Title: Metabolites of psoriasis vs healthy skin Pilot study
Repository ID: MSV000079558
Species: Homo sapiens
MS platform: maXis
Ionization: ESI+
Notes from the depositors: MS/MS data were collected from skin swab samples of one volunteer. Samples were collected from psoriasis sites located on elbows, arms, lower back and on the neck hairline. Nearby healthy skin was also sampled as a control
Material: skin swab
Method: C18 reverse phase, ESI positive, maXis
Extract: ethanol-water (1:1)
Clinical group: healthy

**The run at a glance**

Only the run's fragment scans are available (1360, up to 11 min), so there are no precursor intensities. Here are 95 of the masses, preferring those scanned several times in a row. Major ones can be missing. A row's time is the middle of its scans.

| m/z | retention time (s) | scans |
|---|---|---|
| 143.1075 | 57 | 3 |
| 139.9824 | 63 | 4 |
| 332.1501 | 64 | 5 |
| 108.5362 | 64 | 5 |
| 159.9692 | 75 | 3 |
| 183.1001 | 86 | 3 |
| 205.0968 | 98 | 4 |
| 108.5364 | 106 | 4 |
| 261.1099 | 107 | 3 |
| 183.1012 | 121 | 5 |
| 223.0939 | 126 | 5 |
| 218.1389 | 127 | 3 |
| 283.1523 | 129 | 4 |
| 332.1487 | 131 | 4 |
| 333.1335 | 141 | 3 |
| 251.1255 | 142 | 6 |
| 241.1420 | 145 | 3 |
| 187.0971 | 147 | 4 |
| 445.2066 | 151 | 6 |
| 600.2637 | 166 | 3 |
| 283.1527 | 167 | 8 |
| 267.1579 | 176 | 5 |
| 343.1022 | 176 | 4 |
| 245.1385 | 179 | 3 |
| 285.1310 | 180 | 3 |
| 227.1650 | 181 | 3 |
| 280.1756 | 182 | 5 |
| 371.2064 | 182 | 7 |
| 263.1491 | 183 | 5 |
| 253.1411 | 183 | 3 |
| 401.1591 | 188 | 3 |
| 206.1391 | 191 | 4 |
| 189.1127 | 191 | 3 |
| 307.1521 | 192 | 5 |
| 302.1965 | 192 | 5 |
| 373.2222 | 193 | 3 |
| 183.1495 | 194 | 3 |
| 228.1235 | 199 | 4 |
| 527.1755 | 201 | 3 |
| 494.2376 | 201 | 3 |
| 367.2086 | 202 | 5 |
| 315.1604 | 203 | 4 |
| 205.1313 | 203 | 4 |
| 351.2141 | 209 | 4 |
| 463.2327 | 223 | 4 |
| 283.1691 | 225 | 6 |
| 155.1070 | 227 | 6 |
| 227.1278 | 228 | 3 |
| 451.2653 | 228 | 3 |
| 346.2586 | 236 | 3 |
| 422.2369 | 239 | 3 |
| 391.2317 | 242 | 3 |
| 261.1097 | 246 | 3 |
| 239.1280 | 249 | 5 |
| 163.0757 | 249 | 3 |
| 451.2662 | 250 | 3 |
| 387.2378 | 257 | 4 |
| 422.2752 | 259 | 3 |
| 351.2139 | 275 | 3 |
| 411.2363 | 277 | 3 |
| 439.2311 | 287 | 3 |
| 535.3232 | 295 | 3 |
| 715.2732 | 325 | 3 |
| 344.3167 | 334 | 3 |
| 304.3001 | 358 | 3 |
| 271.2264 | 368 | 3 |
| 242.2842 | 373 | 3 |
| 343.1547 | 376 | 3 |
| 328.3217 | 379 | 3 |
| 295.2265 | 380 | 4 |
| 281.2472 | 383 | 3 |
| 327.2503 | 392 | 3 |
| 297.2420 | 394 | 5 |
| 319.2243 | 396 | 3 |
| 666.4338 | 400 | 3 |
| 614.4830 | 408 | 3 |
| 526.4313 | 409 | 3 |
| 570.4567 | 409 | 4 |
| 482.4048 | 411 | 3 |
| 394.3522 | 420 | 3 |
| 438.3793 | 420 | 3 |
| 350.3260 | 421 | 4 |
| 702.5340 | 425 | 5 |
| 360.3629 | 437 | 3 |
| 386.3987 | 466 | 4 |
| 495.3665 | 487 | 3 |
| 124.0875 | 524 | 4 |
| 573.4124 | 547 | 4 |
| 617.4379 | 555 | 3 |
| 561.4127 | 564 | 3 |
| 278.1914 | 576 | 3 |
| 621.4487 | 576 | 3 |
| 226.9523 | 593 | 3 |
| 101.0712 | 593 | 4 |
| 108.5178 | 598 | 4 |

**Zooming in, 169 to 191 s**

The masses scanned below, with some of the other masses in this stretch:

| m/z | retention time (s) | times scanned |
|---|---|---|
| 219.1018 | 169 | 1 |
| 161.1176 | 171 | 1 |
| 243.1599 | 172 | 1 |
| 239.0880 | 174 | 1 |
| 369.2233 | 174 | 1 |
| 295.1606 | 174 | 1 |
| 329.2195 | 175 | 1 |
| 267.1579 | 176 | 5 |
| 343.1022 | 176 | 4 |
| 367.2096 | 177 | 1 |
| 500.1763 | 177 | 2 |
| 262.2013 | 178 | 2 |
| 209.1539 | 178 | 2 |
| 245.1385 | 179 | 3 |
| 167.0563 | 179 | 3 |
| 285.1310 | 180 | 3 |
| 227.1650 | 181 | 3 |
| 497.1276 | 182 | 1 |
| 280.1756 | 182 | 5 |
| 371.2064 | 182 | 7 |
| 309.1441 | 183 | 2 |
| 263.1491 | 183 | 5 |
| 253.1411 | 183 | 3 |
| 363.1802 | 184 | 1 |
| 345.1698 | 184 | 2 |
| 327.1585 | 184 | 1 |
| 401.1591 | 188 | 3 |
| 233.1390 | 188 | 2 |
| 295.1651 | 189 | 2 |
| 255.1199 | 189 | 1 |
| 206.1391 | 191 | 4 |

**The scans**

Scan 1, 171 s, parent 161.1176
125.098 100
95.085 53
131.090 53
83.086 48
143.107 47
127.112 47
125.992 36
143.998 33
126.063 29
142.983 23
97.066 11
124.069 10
Likely formula C8H16O3 ([M+H]+, ion C8H17O3+).

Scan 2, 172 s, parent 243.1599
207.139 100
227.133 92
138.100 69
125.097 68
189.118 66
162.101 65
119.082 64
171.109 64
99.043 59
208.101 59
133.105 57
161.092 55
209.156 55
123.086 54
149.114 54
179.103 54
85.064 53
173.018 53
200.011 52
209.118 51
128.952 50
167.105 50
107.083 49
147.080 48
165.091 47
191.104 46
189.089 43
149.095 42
Mass differences fit 2 H2O to 207.139. Formula: undetermined. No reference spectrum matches.

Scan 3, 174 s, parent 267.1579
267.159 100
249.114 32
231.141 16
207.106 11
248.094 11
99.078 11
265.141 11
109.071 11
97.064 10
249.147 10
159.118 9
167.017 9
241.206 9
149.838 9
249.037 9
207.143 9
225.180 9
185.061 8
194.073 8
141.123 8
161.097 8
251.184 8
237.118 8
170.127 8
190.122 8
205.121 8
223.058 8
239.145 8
Mass differences fit H2O to 249.147. Formula: undetermined. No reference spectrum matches.

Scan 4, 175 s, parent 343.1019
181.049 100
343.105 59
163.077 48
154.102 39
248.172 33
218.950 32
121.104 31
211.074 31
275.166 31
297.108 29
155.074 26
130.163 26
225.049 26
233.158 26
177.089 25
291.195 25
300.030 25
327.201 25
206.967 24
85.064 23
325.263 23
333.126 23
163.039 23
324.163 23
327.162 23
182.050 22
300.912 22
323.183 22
Mass differences fit C6H10O5 to 181.049, C6H12O6 to 163.039. Formula candidates: C14H14F3N4O3+ 0.16. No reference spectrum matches.

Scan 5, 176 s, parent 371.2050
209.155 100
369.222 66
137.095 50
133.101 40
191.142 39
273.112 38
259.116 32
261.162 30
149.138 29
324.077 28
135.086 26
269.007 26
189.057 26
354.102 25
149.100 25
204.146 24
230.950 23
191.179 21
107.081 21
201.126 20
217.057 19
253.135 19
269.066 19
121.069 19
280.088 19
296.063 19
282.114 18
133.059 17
Best ion formula, uncertain: C19H31O7+. A better scan would help confirm this. Some main peaks are unassigned, so the spectrum may be mixed.

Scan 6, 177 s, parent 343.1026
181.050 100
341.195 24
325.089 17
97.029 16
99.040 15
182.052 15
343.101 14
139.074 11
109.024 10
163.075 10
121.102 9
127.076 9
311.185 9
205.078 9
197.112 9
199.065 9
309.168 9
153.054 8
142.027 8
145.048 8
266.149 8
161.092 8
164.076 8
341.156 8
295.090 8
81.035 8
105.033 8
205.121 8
The ion is C15H19O9+.
Annotated peaks:
- 97.029 C5H5O2+
- 105.033 C7H5O+
- 121.102 C9H13+
- 127.076 C7H11O2+
- 153.054 C8H9O3+
- 163.075 C10H11O2+
- 181.050 C9H9O4+
- 343.101 C15H19O9+ precursor

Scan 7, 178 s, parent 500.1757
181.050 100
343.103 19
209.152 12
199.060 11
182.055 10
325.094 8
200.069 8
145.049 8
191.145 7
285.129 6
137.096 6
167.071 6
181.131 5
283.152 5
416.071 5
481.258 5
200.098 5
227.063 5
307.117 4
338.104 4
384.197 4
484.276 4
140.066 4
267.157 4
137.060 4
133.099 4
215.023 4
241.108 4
Best ion formula, uncertain: C22H30NO12+.
Candidates for C22H26O12 [M+NH4]+, with the chance of each:
- 4-Hydroxy-2-methoxyphenol 1-O-(6-O-syringoyl)glucoside, COc1cc(O)ccc1OC1OC(COC(=O)c2cc(OC)c(O)c(OC)c2)C(O)C(O)C1O 0.29
- COc1cc(OC2OC(COC(=O)c3cc(OC)c(O)c(OC)c3)C(O)C(O)C2O)ccc1O 0.06
- COc1ccc(OC2OC(COC(=O)c3cc(OC)c(O)c(OC)c3)C(O)C(O)C2O)c(O)c1 0.03
- other 0.62
Annotated peaks:
- 137.060 C8H9O2+
- 137.096 C9H13O+
- 145.049 C6H9O4+
- 167.071 C9H11O3+
- 181.050 C9H9O4+
- 199.060 C9H11O5+
- 307.117 C16H19O6+
- 343.103 C15H19O9+

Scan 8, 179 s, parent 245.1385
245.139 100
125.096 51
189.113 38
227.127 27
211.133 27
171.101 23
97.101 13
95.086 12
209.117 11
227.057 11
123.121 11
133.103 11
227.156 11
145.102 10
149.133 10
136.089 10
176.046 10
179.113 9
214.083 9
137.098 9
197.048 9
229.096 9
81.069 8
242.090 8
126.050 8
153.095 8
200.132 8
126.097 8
Best ion formula, uncertain: C12H21O5+. Possibly formed in the source.

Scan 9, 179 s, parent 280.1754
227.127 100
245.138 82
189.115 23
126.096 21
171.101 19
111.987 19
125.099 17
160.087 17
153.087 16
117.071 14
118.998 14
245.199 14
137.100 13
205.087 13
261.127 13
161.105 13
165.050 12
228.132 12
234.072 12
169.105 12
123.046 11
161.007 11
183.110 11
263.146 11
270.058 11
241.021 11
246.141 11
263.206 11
The ion is C12H26NO6+.

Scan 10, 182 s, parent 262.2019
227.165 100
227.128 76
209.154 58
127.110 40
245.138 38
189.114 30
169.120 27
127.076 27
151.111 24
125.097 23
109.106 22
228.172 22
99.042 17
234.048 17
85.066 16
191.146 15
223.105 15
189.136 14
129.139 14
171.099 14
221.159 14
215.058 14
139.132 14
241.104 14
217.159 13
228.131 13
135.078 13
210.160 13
Best ion formula, uncertain: C13H28NO4+. Some main peaks are unassigned, so the spectrum may be mixed.

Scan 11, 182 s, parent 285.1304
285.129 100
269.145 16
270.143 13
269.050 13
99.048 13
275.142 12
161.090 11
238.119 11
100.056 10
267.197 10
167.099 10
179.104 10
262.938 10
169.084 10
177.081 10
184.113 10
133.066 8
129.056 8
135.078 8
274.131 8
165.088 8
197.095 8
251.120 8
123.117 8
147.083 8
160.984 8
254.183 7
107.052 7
Best ion formula, uncertain: C12H22NaO6+. Another ion of the same compound would help confirm this.

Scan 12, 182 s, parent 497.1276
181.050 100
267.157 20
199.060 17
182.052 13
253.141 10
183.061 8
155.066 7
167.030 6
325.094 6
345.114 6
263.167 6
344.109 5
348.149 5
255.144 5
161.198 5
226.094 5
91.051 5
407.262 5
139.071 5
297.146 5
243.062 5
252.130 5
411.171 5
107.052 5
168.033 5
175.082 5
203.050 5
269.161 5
Best ion formula, uncertain: C22H25O13+. A better scan would help confirm this.
Annotated peaks:
- 181.050 C9H9O4+
- 199.060 C9H11O5+

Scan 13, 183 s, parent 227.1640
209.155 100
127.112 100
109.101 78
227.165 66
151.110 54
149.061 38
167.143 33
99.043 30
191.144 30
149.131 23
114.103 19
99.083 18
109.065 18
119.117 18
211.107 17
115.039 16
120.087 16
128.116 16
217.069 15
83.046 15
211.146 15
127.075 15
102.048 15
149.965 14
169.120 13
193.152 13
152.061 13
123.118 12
The ion is C13H23O3+.

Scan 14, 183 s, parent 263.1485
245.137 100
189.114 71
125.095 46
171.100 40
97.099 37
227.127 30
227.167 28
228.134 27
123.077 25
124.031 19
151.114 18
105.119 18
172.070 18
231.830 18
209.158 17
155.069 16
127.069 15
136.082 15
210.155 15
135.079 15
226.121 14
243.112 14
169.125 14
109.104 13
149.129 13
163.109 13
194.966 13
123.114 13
The ion is C12H23O6+. A better scan would help confirm this. Some main peaks are unassigned, so the spectrum may be mixed.

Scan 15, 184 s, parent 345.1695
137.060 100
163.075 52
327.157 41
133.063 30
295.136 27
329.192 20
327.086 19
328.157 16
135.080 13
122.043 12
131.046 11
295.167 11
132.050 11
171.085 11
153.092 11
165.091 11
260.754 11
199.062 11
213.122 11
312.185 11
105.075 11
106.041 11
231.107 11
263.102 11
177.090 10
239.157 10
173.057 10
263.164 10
The ion is C20H25O5+.

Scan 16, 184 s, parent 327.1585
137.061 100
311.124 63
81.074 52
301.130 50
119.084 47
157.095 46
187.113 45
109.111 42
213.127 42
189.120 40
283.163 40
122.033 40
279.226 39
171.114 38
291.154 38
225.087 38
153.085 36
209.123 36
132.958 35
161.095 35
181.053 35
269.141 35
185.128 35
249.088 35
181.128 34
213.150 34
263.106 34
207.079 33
Best ion formula, uncertain: C20H23O4+. A better scan would help confirm this. Some main peaks are unassigned, so the spectrum may be mixed.

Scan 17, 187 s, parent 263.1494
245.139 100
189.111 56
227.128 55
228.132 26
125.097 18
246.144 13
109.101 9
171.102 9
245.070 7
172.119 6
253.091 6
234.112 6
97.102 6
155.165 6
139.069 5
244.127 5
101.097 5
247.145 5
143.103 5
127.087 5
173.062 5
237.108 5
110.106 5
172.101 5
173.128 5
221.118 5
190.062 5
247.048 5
Likely formula C12H22O6 ([M+H]+, ion C12H23O6+). Likely class: Hydroxy acids and derivatives.
Annotated peaks:
- 97.102 C7H13+
- 101.097 C6H13O+
- 109.101 C8H13+
- 125.097 C8H13O+
- 171.102 C9H15O3+ loss of C3H8O3
- 189.111 C9H17O4+ loss of C3H6O2
- 227.128 C12H19O4+ loss of 2 H2O
- 245.139 C12H21O5+ loss of H2O

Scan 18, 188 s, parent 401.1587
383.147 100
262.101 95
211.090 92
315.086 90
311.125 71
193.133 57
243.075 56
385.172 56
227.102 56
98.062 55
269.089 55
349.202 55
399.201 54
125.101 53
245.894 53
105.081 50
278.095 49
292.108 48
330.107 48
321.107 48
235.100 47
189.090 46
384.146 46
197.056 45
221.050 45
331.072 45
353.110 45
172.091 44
Best ion formula, uncertain: C22H25O7+. A better scan would help confirm this. Some main peaks are unassigned, so the spectrum may be mixed.

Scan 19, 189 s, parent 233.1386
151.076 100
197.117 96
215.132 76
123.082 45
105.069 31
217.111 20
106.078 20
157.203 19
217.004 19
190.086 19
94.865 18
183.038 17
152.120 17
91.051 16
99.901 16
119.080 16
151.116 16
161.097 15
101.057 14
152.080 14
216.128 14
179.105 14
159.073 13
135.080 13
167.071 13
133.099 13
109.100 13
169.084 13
The ion is C11H21O5+. Some main peaks are unassigned, so the spectrum may be mixed.

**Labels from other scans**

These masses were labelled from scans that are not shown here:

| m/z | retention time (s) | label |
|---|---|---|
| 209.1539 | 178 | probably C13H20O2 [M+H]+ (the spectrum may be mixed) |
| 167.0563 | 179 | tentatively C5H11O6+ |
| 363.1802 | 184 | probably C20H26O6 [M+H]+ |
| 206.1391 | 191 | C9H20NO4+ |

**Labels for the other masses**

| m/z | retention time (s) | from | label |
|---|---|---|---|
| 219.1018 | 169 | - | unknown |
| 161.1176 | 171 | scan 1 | probably C8H16O3 [M+H]+ |
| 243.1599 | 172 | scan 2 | unknown |
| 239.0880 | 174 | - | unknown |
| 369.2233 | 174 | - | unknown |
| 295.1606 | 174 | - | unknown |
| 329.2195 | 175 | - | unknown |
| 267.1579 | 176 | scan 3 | unknown |
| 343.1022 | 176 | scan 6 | C15H19O9+ |
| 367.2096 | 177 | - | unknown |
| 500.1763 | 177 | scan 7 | tentatively C22H30NO12+ |
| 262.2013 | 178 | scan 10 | tentatively C13H28NO4+ (the spectrum may be mixed) |
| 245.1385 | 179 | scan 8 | tentatively C12H21O5+ |
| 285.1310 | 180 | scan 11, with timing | probably [M+Na]+ of the molecule that gives 263.1491 (C12H22O6) |
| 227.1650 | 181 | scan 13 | probably C13H23O3+ |
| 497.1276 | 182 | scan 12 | tentatively C22H25O13+ |
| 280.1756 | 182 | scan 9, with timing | probably [M+NH4]+ of the molecule that gives 263.1491 (C12H22O6) |
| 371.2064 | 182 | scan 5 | tentatively C19H31O7+ (the spectrum may be mixed) |
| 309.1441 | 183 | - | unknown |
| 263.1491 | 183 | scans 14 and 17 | probably C12H22O6 [M+H]+ |
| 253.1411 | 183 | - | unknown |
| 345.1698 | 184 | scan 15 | probably C20H25O5+ |
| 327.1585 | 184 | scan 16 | tentatively C20H23O4+ (the spectrum may be mixed) |
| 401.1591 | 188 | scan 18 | tentatively C22H25O7+ (the spectrum may be mixed) |
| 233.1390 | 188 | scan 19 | probably C11H21O5+ (the spectrum may be mixed) |
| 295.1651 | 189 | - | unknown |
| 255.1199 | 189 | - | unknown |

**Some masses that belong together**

- At 183 s, 3 masses probably come from one molecule, C12H22O6: 263.1491 [M+H]+, 285.1310 [M+Na]+ and 280.1756 [M+NH4]+.